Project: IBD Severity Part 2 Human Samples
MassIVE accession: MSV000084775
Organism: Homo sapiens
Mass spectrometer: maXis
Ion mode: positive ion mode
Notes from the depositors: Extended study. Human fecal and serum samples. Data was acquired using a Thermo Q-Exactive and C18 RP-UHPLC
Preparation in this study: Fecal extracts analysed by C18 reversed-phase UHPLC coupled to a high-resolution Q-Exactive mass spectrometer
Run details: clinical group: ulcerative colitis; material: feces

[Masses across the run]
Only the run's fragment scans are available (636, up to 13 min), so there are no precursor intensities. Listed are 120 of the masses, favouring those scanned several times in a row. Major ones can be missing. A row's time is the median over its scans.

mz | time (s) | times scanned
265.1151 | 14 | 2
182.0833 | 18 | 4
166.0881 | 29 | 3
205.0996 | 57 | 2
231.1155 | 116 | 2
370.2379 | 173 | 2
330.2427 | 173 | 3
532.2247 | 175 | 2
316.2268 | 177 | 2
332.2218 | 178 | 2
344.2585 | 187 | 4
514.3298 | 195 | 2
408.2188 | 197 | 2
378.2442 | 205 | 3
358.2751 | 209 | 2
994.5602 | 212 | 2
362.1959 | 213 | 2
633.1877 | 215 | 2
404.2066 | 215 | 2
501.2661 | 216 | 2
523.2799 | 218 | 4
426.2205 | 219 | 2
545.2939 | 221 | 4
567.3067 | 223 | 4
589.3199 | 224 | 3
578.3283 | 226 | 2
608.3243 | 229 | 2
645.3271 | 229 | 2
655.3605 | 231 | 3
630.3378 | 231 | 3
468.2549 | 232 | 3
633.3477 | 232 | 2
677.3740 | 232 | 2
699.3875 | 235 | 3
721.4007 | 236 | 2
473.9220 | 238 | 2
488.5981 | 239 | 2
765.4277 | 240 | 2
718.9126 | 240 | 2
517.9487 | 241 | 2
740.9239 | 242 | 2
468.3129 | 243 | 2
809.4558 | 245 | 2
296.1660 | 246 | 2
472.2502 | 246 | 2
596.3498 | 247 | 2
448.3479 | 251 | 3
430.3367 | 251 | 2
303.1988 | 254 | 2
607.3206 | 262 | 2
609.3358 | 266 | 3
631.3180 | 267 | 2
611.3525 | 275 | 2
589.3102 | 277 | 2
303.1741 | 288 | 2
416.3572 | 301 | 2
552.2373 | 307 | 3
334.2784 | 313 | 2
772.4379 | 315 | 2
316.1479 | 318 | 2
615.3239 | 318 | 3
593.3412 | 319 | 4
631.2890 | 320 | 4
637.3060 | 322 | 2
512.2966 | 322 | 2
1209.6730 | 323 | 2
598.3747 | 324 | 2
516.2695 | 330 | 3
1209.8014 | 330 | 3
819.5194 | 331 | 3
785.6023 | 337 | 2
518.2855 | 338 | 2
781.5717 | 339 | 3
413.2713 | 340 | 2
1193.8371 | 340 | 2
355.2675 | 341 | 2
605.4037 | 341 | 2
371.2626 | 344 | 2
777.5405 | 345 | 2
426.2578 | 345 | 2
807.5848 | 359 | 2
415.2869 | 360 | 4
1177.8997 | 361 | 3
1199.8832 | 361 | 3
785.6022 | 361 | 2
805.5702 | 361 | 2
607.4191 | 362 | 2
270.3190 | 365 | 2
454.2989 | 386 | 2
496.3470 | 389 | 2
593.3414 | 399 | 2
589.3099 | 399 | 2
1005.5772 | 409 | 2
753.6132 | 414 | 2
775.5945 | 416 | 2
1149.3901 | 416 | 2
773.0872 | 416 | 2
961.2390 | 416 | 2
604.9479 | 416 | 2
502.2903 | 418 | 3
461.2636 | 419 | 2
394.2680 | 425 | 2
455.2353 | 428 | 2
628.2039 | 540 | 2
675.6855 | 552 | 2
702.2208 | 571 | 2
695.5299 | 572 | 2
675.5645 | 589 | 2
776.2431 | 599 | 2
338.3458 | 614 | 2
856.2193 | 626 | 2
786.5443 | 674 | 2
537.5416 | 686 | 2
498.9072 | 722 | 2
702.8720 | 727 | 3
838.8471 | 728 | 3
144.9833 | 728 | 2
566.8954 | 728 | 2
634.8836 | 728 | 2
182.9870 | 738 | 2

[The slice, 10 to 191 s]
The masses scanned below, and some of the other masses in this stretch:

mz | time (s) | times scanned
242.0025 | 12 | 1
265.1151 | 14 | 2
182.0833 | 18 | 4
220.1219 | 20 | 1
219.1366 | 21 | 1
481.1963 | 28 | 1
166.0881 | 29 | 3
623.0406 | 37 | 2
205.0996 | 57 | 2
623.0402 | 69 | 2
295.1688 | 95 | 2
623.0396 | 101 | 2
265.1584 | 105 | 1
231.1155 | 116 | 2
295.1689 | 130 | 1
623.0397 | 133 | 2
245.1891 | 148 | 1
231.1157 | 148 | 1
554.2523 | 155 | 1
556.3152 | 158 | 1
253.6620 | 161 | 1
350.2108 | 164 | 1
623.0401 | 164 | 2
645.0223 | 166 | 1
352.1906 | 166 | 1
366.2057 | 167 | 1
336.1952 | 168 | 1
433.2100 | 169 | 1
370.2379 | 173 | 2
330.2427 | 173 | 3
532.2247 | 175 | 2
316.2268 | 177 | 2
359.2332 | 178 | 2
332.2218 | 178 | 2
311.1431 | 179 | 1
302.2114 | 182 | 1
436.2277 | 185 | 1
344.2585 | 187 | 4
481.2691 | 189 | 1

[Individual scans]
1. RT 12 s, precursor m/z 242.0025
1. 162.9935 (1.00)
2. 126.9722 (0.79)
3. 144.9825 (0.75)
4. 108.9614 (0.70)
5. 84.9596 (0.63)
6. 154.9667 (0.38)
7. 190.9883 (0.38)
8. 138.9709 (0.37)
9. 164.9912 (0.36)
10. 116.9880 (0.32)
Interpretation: Reads as inorganic or metal-containing ion.

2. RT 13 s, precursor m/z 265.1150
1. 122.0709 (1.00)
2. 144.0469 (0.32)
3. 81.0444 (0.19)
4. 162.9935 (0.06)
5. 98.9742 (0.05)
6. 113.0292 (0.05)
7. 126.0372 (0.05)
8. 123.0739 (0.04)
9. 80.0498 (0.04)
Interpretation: Tentative composition C12H17N4OS+. A better scan would help confirm this.
Peak assignments:
  m/z 80.0498 C5H6N+
  m/z 81.0444 C4H5N2+
  m/z 122.0709 C6H8N3+
  m/z 126.0372 C6H8NS+
  m/z 144.0469 C6H10NOS+

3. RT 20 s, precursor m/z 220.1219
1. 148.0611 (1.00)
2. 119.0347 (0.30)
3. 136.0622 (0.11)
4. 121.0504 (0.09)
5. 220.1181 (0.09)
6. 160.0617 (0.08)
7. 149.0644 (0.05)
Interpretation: Tentatively Zeatin, CC(=CCNc1nc[nH]c2ncnc1-2)CO (C10H13N5O, [M+H]+).
Peak assignments:
  m/z 119.0347 C5H3N4+
  m/z 121.0504 C5H5N4+ (C5H9NO lost)
  m/z 148.0611 C6H6N5+ (C4H8O lost)
  m/z 160.0617 C7H6N5+ (C3H8O lost)
  m/z 220.1181 C10H14N5O+ (precursor)
Structure candidates for C10H13N5O [M+H]+, most likely first:
  Zeatin, CC(=CCNc1nc[nH]c2ncnc1-2)CO: 58%
  3-ethyl-1-(7H-purin-6-yl)azetidin-3-ol, CCC1(O)CN(c2ncnc3nc[nH]c23)C1: 9%
  not listed: 33%

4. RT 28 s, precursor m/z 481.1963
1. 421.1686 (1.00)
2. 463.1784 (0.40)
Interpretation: C18H34NaO13+; most likely C18H34O13 as [M+Na]+. No structure assigned. A better scan would help confirm this.
Peak assignments:
  m/z 463.1784 C18H32NaO12+ (H2O lost)

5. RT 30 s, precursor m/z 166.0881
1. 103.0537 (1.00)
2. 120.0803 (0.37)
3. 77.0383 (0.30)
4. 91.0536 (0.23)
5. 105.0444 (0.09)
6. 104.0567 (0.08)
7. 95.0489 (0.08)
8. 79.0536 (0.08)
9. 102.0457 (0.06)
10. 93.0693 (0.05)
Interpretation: Tentatively Phenylalanine, NC(Cc1ccccc1)C(=O)O (C9H11NO2, [M+H]+).
Peak assignments:
  m/z 77.0383 C6H5+ (C3H7NO2 lost)
  m/z 79.0536 C6H7+ (C3H5NO2 lost)
  m/z 91.0536 C7H7+ (C2H5NO2 lost)
  m/z 93.0693 C7H9+ (C2H3NO2 lost)
  m/z 95.0489 C6H7O+ (C3H5NO lost)
  m/z 103.0537 C8H7+ (CH5NO2 lost)
  m/z 120.0803 C8H10N+ (CH2O2 lost)
Structure candidates for C9H11NO2 [M+H]+, most likely first:
  Phenylalanine, NC(Cc1ccccc1)C(=O)O: 68%
  not listed: 32%

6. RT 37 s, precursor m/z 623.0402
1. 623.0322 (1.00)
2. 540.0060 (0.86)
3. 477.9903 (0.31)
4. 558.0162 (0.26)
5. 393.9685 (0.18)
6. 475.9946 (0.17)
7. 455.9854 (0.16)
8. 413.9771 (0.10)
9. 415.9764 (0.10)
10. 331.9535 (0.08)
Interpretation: Reads as inorganic or metal-containing ion. A better scan would help confirm this.

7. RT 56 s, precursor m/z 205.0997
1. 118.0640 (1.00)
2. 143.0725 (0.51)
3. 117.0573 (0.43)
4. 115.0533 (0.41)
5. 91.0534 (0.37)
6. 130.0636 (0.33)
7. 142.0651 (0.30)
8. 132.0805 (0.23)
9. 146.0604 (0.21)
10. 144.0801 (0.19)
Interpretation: Tentatively Tryptophan, NC(Cc1c[nH]c2ccccc12)C(=O)O (C11H12N2O2, [M+H]+).
Peak assignments:
  m/z 91.0534 C7H7+
  m/z 115.0533 C9H7+ (C2H6N2O2 lost)
  m/z 118.0640 C8H8N+ (C3H5NO2 lost)
  m/z 130.0636 C9H8N+ (C2H5NO2 lost)
  m/z 132.0805 C9H10N+ (C2H3NO2 lost)
  m/z 142.0651 C10H8N+ (CH5NO2 lost)
  m/z 144.0801 C10H10N+ (CH3NO2 lost)
  m/z 146.0604 C9H8NO+ (C2H5NO lost)
Structure candidates for C11H12N2O2 [M+H]+, most likely first:
  Tryptophan, NC(Cc1c[nH]c2ccccc12)C(=O)O: 51%
  not listed: 49%

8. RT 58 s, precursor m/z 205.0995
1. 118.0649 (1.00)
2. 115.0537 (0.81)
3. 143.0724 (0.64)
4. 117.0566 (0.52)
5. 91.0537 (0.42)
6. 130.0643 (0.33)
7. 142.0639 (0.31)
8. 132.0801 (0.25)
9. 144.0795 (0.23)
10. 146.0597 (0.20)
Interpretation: C11H13N2O2+; most likely C11H12N2O2 as [M+H]+. No structure assigned. Likely class: Indoles and derivatives.
Peak assignments:
  m/z 91.0537 C7H7+
  m/z 115.0537 C9H7+ (C2H6N2O2 lost)
  m/z 118.0649 C8H8N+ (C3H5NO2 lost)
  m/z 130.0643 C9H8N+ (C2H5NO2 lost)
  m/z 132.0801 C9H10N+ (C2H3NO2 lost)
  m/z 142.0639 C10H8N+ (CH5NO2 lost)
  m/z 144.0795 C10H10N+ (CH3NO2 lost)
  m/z 146.0597 C9H8NO+ (C2H5NO lost)
Structure candidates for C11H12N2O2 [M+H]+, most likely first:
  Tryptophan, NC(Cc1c[nH]c2ccccc12)C(=O)O: 16%
  not listed: 84%

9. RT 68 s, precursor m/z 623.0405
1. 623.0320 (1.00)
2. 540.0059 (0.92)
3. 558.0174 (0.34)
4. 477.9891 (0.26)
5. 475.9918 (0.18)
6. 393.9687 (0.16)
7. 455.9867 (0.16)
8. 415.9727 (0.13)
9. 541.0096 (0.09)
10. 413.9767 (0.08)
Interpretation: Reads as inorganic or metal-containing ion. A better scan would help confirm this.

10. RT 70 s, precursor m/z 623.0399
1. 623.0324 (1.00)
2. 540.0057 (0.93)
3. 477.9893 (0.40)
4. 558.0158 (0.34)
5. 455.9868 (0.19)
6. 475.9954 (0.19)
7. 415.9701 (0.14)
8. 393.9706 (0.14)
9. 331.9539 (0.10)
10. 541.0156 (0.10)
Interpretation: Reads as inorganic or metal-containing ion. A better scan would help confirm this.

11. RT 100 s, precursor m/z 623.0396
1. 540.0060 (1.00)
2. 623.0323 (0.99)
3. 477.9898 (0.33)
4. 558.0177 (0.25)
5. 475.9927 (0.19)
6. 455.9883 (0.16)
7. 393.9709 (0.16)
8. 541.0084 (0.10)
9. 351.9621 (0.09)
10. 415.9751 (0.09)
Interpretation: Reads as inorganic or metal-containing ion. A better scan would help confirm this.

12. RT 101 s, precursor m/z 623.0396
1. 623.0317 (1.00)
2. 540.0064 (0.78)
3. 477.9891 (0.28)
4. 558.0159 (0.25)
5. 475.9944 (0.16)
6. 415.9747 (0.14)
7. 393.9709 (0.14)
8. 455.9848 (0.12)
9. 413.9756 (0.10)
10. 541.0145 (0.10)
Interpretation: Reads as inorganic or metal-containing ion. A better scan would help confirm this.

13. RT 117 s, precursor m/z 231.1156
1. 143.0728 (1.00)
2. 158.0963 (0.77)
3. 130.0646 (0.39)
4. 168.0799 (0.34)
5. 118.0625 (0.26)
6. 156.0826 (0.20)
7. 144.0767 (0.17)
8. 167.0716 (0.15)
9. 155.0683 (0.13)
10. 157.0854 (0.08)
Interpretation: Tentatively Tetrahydroharman-3-carboxylic acid, CC1NC(C(=O)O)Cc2c1[nH]c1ccccc21 (C13H14N2O2, [M+H]+). A better scan would help confirm this.
Peak assignments:
  m/z 130.0646 C9H8N+
  m/z 158.0963 C11H12N+ (C2H3NO2 lost)
  m/z 168.0799 C12H10N+ (CH5NO2 lost)
Structure candidates for C13H14N2O2 [M+H]+, most likely first:
  Tetrahydroharman-3-carboxylic acid, CC1NC(C(=O)O)Cc2c1[nH]c1ccccc21: 55%
  CC1c2c([nH]c3ccccc23)CNC1C(=O)O: 3%
  not listed: 42%

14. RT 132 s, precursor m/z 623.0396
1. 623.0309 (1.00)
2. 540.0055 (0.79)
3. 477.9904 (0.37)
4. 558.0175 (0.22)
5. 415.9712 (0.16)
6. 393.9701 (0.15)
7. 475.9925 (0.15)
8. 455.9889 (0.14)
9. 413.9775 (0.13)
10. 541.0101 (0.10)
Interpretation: Reads as inorganic or metal-containing ion. A better scan would help confirm this.

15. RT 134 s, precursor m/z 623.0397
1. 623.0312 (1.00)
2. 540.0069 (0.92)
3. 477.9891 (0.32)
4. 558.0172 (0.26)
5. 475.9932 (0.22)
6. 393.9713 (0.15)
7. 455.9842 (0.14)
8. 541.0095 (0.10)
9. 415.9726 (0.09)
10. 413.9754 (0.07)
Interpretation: Reads as inorganic or metal-containing ion. A better scan would help confirm this.

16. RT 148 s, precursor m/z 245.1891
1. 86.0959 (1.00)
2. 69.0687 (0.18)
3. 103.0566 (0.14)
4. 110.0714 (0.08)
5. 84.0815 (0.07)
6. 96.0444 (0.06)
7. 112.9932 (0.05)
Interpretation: Tentative composition C12H25N2O3+. A better scan would help confirm this.
Peak assignments:
  m/z 69.0687 C5H9+
  m/z 84.0815 C5H10N+
  m/z 86.0959 C5H12N+
  m/z 96.0444 C5H6NO+
Structure candidates for C12H24N2O3 [M+H]+, most likely first:
  Leucylleucine, CC(C)CC(N)C(=O)NC(CC(C)C)C(=O)O: 6%
  Isoleucylisoleucine, CCC(C)C(N)C(=O)NC(C(=O)O)C(C)CC: 3%
  H-Leu-Ile-OH, CCC(C)C(NC(=O)C(N)CC(C)C)C(=O)O: 3%
  not listed: 88%

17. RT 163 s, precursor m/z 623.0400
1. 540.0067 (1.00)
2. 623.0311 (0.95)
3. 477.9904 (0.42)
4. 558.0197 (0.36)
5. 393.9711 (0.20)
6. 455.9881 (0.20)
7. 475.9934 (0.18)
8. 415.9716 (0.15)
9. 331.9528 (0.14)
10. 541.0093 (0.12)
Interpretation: Reads as inorganic or metal-containing ion. A better scan would help confirm this.

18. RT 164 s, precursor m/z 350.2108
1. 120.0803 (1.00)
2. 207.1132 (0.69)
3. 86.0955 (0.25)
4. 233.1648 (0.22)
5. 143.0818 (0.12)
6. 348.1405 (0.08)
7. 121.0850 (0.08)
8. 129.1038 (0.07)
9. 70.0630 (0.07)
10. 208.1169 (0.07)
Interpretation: C18H28N3O4+; most likely C18H27N3O4 as [M+H]+. No structure assigned. A better scan would help confirm this.
Peak assignments:
  m/z 70.0630 C4H8N+
  m/z 86.0955 C5H12N+
  m/z 120.0803 C8H10N+
  m/z 143.0818 C6H11N2O2+
  m/z 207.1132 C11H15N2O2+
  m/z 233.1648 C14H21N2O+
Structure candidates for C18H27N3O4 [M+H]+, most likely first:
  Phe-Leu-Ala, CC(C)CC(NC(=O)C(N)Cc1ccccc1)C(=O)NC(C)C(=O)O: 10%
  Phe-Ala-Ile, CCC(C)C(NC(=O)C(C)NC(=O)C(N)Cc1ccccc1)C(=O)O: 5%
  Phe-Ile-Ala, CCC(C)C(NC(=O)C(N)Cc1ccccc1)C(=O)NC(C)C(=O)O: 4%
  not listed: 81%

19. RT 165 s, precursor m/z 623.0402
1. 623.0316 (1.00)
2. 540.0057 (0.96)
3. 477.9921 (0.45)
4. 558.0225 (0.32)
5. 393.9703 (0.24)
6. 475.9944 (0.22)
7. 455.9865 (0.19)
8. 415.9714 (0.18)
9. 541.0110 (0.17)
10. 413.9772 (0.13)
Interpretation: Reads as inorganic or metal-containing ion. A better scan would help confirm this.

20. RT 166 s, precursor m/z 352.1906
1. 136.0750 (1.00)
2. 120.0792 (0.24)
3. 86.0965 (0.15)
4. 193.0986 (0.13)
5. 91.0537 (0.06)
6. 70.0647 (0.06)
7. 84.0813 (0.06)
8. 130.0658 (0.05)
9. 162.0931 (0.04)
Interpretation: C17H26N3O5+; most likely C17H25N3O5 as [M+H]+. No structure assigned. A better scan would help confirm this.
Peak assignments:
  m/z 70.0647 C4H8N+
  m/z 84.0813 C5H10N+
  m/z 86.0965 C5H12N+
  m/z 91.0537 C7H7+
  m/z 120.0792 C8H10N+
  m/z 130.0658 C9H8N+
  m/z 136.0750 C8H10NO+
  m/z 193.0986 C15H13+

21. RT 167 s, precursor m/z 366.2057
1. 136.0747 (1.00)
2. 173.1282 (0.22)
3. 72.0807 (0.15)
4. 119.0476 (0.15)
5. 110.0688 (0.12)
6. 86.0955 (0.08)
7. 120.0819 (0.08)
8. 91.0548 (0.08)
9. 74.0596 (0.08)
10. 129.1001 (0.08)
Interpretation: C18H28N3O5+; most likely C18H27N3O5 as [M+H]+. No structure assigned.
Peak assignments:
  m/z 72.0807 C4H10N+
  m/z 74.0596 C3H8NO+
  m/z 86.0955 C5H12N+
  m/z 91.0548 C7H7+
  m/z 110.0688 C5H8N3+
  m/z 119.0476 C8H7O+
  m/z 120.0819 C8H10N+
  m/z 129.1001 C6H13N2O+
  m/z 136.0747 C8H10NO+
  m/z 173.1282 C8H17N2O2+
Structure candidates for C18H27N3O5 [M+H]+, most likely first:
  Ala-Tyr-Leu, CC(C)CC(NC(=O)C(Cc1ccc(O)cc1)NC(=O)C(C)N)C(=O)O: 5%
  Ala-Tyr-Ile, CCC(C)C(NC(=O)C(Cc1ccc(O)cc1)NC(=O)C(C)N)C(=O)O: 4%
  Tyr-Ala-Leu, CC(C)CC(NC(=O)C(C)NC(=O)C(N)Cc1ccc(O)cc1)C(=O)O: 4%
  not listed: 87%

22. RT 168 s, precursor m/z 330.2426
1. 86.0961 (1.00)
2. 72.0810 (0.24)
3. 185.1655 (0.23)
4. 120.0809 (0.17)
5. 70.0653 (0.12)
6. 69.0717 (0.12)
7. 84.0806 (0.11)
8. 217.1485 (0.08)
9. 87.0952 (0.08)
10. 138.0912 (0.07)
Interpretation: Tentative composition C16H32N3O4+. A better scan would help confirm this.
Peak assignments:
  m/z 70.0653 C4H8N+
  m/z 72.0810 C4H10N+
  m/z 84.0806 C5H10N+
  m/z 86.0961 C5H12N+
  m/z 120.0809 C8H10N+
  m/z 138.0912 C8H12NO+
  m/z 185.1655 C10H21N2O+
Structure candidates for C16H31N3O4 [M+H]+, most likely first:
  Leu-Val-Val, CC(C)CC(N)C(=O)NC(C(=O)NC(C(=O)O)C(C)C)C(C)C: 7%
  Ile-Val-Val, CCC(C)C(N)C(=O)NC(C(=O)NC(C(=O)O)C(C)C)C(C)C: 3%
  Val-Ile-Val, CCC(C)C(NC(=O)C(N)C(C)C)C(=O)NC(C(=O)O)C(C)C: 3%
  not listed: 87%

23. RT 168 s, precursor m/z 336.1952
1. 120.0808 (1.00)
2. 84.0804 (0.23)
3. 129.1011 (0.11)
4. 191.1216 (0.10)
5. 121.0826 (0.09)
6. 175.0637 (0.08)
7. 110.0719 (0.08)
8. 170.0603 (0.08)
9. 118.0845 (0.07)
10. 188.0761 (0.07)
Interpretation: C17H26N3O4+; most likely C17H25N3O4 as [M+H]+. No structure assigned. A better scan would help confirm this.
Peak assignments:
  m/z 84.0804 C5H10N+
  m/z 118.0845 C5H12NO2+
  m/z 120.0808 C8H10N+
  m/z 129.1011 C6H13N2O+
  m/z 170.0603 C11H8NO+
Structure candidates for C17H25N3O4 [M+H]+, most likely first:
  Phe-Leu-Gly, CC(C)CC(NC(=O)C(N)Cc1ccccc1)C(=O)NCC(=O)O: 8%
  Phe-Ile-Gly, CCC(C)C(NC(=O)C(N)Cc1ccccc1)C(=O)NCC(=O)O: 7%
  not listed: 85%

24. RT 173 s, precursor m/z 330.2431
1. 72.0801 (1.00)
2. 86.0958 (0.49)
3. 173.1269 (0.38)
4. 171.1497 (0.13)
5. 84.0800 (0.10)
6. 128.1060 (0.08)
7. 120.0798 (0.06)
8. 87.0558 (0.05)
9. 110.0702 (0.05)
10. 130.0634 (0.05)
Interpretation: Tentative composition C16H32N3O4+. A better scan would help confirm this.
Peak assignments:
  m/z 72.0801 C4H10N+
  m/z 84.0800 C5H10N+
  m/z 86.0958 C5H12N+
  m/z 87.0558 C3H7N2O+
  m/z 110.0702 C5H8N3+
  m/z 120.0798 C8H10N+
  m/z 128.1060 C7H14NO+
  m/z 130.0634 C9H8N+
  m/z 171.1497 C9H19N2O+
  m/z 173.1269 C8H17N2O2+
Structure candidates for C16H31N3O4 [M+H]+, most likely first:
  Val-Val-Ile, CCC(C)C(NC(=O)C(NC(=O)C(N)C(C)C)C(C)C)C(=O)O: 18%
  Leu-Val-Val, CC(C)CC(N)C(=O)NC(C(=O)NC(C(=O)O)C(C)C)C(C)C: 6%
  Val-Ile-Val, CCC(C)C(NC(=O)C(N)C(C)C)C(=O)NC(C(=O)O)C(C)C: 6%
  Ile-Val-Val, CCC(C)C(N)C(=O)NC(C(=O)NC(C(=O)O)C(C)C)C(C)C: 4%
  Val-Leu-Val, CC(C)CC(NC(=O)C(N)C(C)C)C(=O)NC(C(=O)O)C(C)C: 3%
  not listed: 63%

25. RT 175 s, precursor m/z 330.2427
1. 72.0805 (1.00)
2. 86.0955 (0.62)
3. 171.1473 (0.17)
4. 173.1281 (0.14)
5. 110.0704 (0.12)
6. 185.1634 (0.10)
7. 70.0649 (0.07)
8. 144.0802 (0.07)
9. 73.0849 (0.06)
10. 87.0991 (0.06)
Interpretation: C16H32N3O4+; most likely C16H31N3O4 as [M+H]+. No structure assigned. A better scan would help confirm this.
Peak assignments:
  m/z 70.0649 C4H8N+
  m/z 72.0805 C4H10N+
  m/z 86.0955 C5H12N+
  m/z 110.0704 C5H8N3+
  m/z 144.0802 C10H10N+
  m/z 171.1473 C9H19N2O+
  m/z 173.1281 C8H17N2O2+
  m/z 185.1634 C10H21N2O+

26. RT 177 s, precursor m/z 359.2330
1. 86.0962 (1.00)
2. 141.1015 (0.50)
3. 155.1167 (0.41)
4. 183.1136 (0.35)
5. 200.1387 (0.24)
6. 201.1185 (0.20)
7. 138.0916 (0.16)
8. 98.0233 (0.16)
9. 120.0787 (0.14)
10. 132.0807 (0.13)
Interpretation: Tentatively Asn-Ile-Leu, CCC(C)C(NC(=O)C(N)CC(N)=O)C(=O)NC(CC(C)C)C(=O)O or a related isomer (C16H30N4O5, [M+H]+). Likely class: Polypeptides. A better scan would help confirm this.
Peak assignments:
  m/z 86.0962 C5H12N+
  m/z 98.0233 C4H4NO2+
  m/z 120.0787 C8H10N+
  m/z 132.0807 C9H10N+
  m/z 138.0916 C8H12NO+
  m/z 141.1015 C7H13N2O+
  m/z 155.1167 C8H15N2O+
  m/z 183.1136 C9H15N2O2+
  m/z 200.1387 C9H18N3O2+

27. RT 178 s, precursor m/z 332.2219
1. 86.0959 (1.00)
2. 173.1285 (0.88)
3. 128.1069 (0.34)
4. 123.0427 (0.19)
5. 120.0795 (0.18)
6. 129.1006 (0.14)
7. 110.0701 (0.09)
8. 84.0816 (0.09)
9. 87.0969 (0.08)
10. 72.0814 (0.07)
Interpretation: Tentative composition C15H30N3O5+. A better scan would help confirm this.
Peak assignments:
  m/z 72.0814 C4H10N+
  m/z 84.0816 C5H10N+
  m/z 86.0959 C5H12N+
  m/z 110.0701 C5H8N3+
  m/z 120.0795 C8H10N+
  m/z 123.0427 C7H7O2+
  m/z 128.1069 C7H14NO+
  m/z 129.1006 C6H13N2O+
  m/z 173.1285 C8H17N2O2+
Structure candidates for C15H29N3O5 [M+H]+, most likely first:
  Ser-Ile-Ile, CCC(C)C(NC(=O)C(NC(=O)C(N)CO)C(C)CC)C(=O)O: 7%
  Ser-Leu-Leu, CC(C)CC(NC(=O)C(CC(C)C)NC(=O)C(N)CO)C(=O)O: 6%
  Leu-Ile-Ser, CCC(C)C(NC(=O)C(N)CC(C)C)C(=O)NC(CO)C(=O)O: 4%
  Leu-Leu-Ser, CC(C)CC(N)C(=O)NC(CC(C)C)C(=O)NC(CO)C(=O)O: 3%
  Ile-Ser-Ile, CCC(C)C(N)C(=O)NC(CO)C(=O)NC(C(=O)O)C(C)CC: 3%
  not listed: 77%

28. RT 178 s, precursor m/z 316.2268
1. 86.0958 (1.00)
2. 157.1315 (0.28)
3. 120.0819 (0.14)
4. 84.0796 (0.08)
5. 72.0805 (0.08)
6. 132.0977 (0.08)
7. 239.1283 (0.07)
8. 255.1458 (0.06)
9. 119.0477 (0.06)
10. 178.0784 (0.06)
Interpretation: Tentative composition C15H30N3O4+. A better scan would help confirm this.
Peak assignments:
  m/z 72.0805 C4H10N+
  m/z 84.0796 C5H10N+
  m/z 86.0958 C5H12N+
  m/z 119.0477 C8H7O+
  m/z 120.0819 C8H10N+
  m/z 157.1315 C8H17N2O+

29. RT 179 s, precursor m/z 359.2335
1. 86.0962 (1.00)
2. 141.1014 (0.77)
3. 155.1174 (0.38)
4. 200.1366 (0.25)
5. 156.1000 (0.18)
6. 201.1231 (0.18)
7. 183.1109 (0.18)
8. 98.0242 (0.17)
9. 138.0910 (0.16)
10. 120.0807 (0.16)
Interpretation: Tentatively Asn-Ile-Leu, CCC(C)C(NC(=O)C(N)CC(N)=O)C(=O)NC(CC(C)C)C(=O)O or a related isomer (C16H30N4O5, [M+H]+).
Peak assignments:
  m/z 86.0962 C5H12N+
  m/z 98.0242 C4H4NO2+
  m/z 120.0807 C8H10N+
  m/z 138.0910 C8H12NO+
  m/z 141.1014 C7H13N2O+
  m/z 155.1174 C8H15N2O+
  m/z 156.1000 C8H14NO2+
  m/z 183.1109 C9H15N2O2+
  m/z 200.1366 C9H18N3O2+
  m/z 201.1231 C9H17N2O3+

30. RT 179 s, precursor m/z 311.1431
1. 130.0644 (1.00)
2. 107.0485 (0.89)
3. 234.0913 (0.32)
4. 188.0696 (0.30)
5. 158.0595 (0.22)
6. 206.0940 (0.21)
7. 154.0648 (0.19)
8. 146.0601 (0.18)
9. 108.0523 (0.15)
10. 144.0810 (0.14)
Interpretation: Tentatively O=C(O)C(Cc1c[nH]c2ccccc12)NCc1ccc(O)cc1 or a related isomer (C18H18N2O3, [M+H]+).
Peak assignments:
  m/z 107.0485 C7H7O+
  m/z 130.0644 C9H8N+
  m/z 144.0810 C10H10N+
  m/z 146.0601 C9H8NO+
  m/z 154.0648 C11H8N+
  m/z 158.0595 C10H8NO+
  m/z 188.0696 C11H10NO2+
  m/z 206.0940 C15H12N+
  m/z 234.0913 C16H12NO+ (C2H7NO2 lost)
Structure candidates for C18H18N2O3 [M+H]+, most likely first:
  O=C(O)C(Cc1c[nH]c2ccccc12)NCc1ccc(O)cc1: 28%
  O=C(O)C(Cc1c[nH]c2ccccc12)NCc1ccccc1O: 4%
  not listed: 68%

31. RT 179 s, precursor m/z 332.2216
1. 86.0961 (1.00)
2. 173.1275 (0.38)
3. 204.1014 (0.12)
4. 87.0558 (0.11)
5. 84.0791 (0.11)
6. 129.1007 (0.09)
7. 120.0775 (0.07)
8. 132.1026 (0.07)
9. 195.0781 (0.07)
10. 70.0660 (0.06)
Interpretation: C15H30N3O5+; most likely C15H29N3O5 as [M+H]+. No structure assigned. A better scan would help confirm this.
Peak assignments:
  m/z 70.0660 C4H8N+
  m/z 84.0791 C5H10N+
  m/z 86.0961 C5H12N+
  m/z 87.0558 C3H7N2O+
  m/z 129.1007 C6H13N2O+
  m/z 132.1026 C6H14NO2+
  m/z 173.1275 C8H17N2O2+
  m/z 204.1014 C12H14NO2+
Structure candidates for C15H29N3O5 [M+H]+, most likely first:
  Ser-Ile-Ile, CCC(C)C(NC(=O)C(NC(=O)C(N)CO)C(C)CC)C(=O)O: 13%
  Ser-Ile-Leu, CCC(C)C(NC(=O)C(N)CO)C(=O)NC(CC(C)C)C(=O)O: 8%
  Ser-Leu-Leu, CC(C)CC(NC(=O)C(CC(C)C)NC(=O)C(N)CO)C(=O)O: 3%
  Ser-Leu-Ile, CCC(C)C(NC(=O)C(CC(C)C)NC(=O)C(N)CO)C(=O)O: 3%
  not listed: 73%

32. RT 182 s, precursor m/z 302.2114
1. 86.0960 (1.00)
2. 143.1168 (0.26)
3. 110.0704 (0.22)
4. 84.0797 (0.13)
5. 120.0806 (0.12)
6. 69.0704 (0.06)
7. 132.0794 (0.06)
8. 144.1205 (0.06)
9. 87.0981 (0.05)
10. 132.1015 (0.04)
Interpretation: C14H28N3O4+; most likely C14H27N3O4 as [M+H]+. No structure assigned. A better scan would help confirm this.
Peak assignments:
  m/z 69.0704 C5H9+
  m/z 84.0797 C5H10N+
  m/z 86.0960 C5H12N+
  m/z 110.0704 C5H8N3+
  m/z 120.0806 C8H10N+
  m/z 132.0794 C9H10N+
  m/z 132.1015 C6H14NO2+
  m/z 143.1168 C7H15N2O+

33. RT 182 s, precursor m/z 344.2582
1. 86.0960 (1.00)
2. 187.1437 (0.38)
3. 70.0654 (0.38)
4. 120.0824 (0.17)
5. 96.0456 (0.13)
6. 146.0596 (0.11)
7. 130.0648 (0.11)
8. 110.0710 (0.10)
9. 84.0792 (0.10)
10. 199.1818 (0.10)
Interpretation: Tentative composition C17H34N3O4+. A better scan would help confirm this.
Peak assignments:
  m/z 70.0654 C4H8N+
  m/z 84.0792 C5H10N+
  m/z 86.0960 C5H12N+
  m/z 96.0456 C5H6NO+
  m/z 110.0710 C5H8N3+
  m/z 130.0648 C9H8N+
  m/z 146.0596 C9H8NO+
  m/z 187.1437 C9H19N2O2+
  m/z 199.1818 C11H23N2O+
Structure candidates for C17H33N3O4 [M+H]+, most likely first:
  Ile-Ile-Val, CCC(C)C(N)C(=O)NC(C(=O)NC(C(=O)O)C(C)C)C(C)CC: 4%
  Leu-Ile-Val, CCC(C)C(NC(=O)C(N)CC(C)C)C(=O)NC(C(=O)O)C(C)C: 3%
  Leu-Val-Ile, CCC(C)C(NC(=O)C(NC(=O)C(N)CC(C)C)C(C)C)C(=O)O: 3%
  not listed: 90%

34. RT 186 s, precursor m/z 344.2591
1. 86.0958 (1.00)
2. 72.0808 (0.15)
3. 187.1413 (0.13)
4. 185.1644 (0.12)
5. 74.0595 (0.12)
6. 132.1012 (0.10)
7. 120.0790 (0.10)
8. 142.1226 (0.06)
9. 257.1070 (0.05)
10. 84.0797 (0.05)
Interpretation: Tentative composition C17H34N3O4+. A better scan would help confirm this.
Peak assignments:
  m/z 72.0808 C4H10N+
  m/z 74.0595 C3H8NO+
  m/z 84.0797 C5H10N+
  m/z 86.0958 C5H12N+
  m/z 120.0790 C8H10N+
  m/z 132.1012 C6H14NO2+
  m/z 142.1226 C8H16NO+
  m/z 185.1644 C10H21N2O+
  m/z 187.1413 C9H19N2O2+
Structure candidates for C17H33N3O4 [M+H]+, most likely first:
  Leu-Val-Ile, CCC(C)C(NC(=O)C(NC(=O)C(N)CC(C)C)C(C)C)C(=O)O: 5%
  Leu-Ile-Val, CCC(C)C(NC(=O)C(N)CC(C)C)C(=O)NC(C(=O)O)C(C)C: 3%
  Leu-Val-Leu, CC(C)CC(N)C(=O)NC(C(=O)NC(CC(C)C)C(=O)O)C(C)C: 3%
  not listed: 89%

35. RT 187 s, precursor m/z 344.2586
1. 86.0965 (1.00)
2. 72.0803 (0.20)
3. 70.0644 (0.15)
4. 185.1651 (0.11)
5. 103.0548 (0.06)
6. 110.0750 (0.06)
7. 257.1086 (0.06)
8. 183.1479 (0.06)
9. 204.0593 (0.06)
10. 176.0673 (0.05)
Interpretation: Tentative composition C17H34N3O4+. A better scan would help confirm this.
Peak assignments:
  m/z 70.0644 C4H8N+
  m/z 72.0803 C4H10N+
  m/z 86.0965 C5H12N+
  m/z 103.0548 C8H7+
  m/z 176.0673 C5H10N3O4+
  m/z 183.1479 C10H19N2O+
  m/z 185.1651 C10H21N2O+
Structure candidates for C17H33N3O4 [M+H]+, most likely first:
  Leu-Val-Ile, CCC(C)C(NC(=O)C(NC(=O)C(N)CC(C)C)C(C)C)C(=O)O: 7%
  Leu-Ile-Val, CCC(C)C(NC(=O)C(N)CC(C)C)C(=O)NC(C(=O)O)C(C)C: 4%
  Leu-Val-Leu, CC(C)CC(N)C(=O)NC(C(=O)NC(CC(C)C)C(=O)O)C(C)C: 4%
  not listed: 85%

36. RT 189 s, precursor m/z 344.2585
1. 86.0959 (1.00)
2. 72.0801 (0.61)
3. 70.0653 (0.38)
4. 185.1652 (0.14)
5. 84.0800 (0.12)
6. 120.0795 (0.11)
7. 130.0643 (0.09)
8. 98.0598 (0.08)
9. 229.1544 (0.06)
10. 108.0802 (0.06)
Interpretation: Tentative composition C17H34N3O4+. A better scan would help confirm this.
Peak assignments:
  m/z 70.0653 C4H8N+
  m/z 72.0801 C4H10N+
  m/z 84.0800 C5H10N+
  m/z 86.0959 C5H12N+
  m/z 98.0598 C5H8NO+
  m/z 108.0802 C7H10N+
  m/z 120.0795 C8H10N+
  m/z 130.0643 C9H8N+
  m/z 185.1652 C10H21N2O+
  m/z 229.1544 C11H21N2O3+
Structure candidates for C17H33N3O4 [M+H]+, most likely first:
  Leu-Val-Ile, CCC(C)C(NC(=O)C(NC(=O)C(N)CC(C)C)C(C)C)C(=O)O: 6%
  Leu-Ile-Val, CCC(C)C(NC(=O)C(N)CC(C)C)C(=O)NC(C(=O)O)C(C)C: 3%
  Leu-Val-Leu, CC(C)CC(N)C(=O)NC(C(=O)NC(CC(C)C)C(=O)O)C(C)C: 3%
  not listed: 88%

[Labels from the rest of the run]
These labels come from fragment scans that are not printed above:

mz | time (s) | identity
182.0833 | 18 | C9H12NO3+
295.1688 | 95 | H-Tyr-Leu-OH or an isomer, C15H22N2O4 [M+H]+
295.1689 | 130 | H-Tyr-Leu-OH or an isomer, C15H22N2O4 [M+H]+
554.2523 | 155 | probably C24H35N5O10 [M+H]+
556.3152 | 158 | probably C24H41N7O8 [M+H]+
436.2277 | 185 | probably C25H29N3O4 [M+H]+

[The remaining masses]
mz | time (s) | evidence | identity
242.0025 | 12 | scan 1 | probably an inorganic or metal-containing ion
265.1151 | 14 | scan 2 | tentatively C12H17N4OS+
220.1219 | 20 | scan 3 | tentatively Zeatin, C10H13N5O [M+H]+
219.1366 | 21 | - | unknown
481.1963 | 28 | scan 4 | probably C18H34O13 [M+Na]+
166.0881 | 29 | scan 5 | tentatively Phenylalanine, C9H11NO2 [M+H]+
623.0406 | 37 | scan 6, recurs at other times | probably an inorganic or metal-containing ion (perhaps background, or a peak's tail)
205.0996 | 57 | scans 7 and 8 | tentatively Tryptophan, C11H12N2O2 [M+H]+
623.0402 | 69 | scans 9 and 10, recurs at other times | probably an inorganic or metal-containing ion (perhaps background, or a peak's tail)
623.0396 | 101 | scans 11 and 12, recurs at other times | probably an inorganic or metal-containing ion (perhaps background, or a peak's tail)
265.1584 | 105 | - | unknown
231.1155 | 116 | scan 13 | tentatively Tetrahydroharman-3-carboxylic acid, C13H14N2O2 [M+H]+
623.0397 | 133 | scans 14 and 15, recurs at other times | probably an inorganic or metal-containing ion (perhaps background, or a peak's tail)
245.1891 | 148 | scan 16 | tentatively C12H25N2O3+
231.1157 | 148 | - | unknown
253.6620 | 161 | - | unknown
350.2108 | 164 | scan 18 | probably C18H27N3O4 [M+H]+
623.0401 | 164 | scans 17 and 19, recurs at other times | probably an inorganic or metal-containing ion (perhaps background, or a peak's tail)
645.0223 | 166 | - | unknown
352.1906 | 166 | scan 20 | probably C17H25N3O5 [M+H]+
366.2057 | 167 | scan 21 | probably C18H27N3O5 [M+H]+
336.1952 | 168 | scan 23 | probably C17H25N3O4 [M+H]+
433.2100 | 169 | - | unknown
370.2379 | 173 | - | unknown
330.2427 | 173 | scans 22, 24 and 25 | probably C16H31N3O4 [M+H]+
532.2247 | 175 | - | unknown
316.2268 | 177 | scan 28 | tentatively C15H30N3O4+
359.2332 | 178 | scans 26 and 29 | tentatively Asn-Ile-Leu or an isomer, C16H30N4O5 [M+H]+
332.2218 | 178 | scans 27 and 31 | probably C15H29N3O5 [M+H]+
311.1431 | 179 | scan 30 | tentatively O=C(O)C(Cc1c[nH]c2ccccc12)NCc1ccc(O)cc1 or an isomer, C18H18N2O3 [M+H]+
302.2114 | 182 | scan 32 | probably C14H27N3O4 [M+H]+
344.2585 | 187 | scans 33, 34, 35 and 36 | tentatively C17H34N3O4+
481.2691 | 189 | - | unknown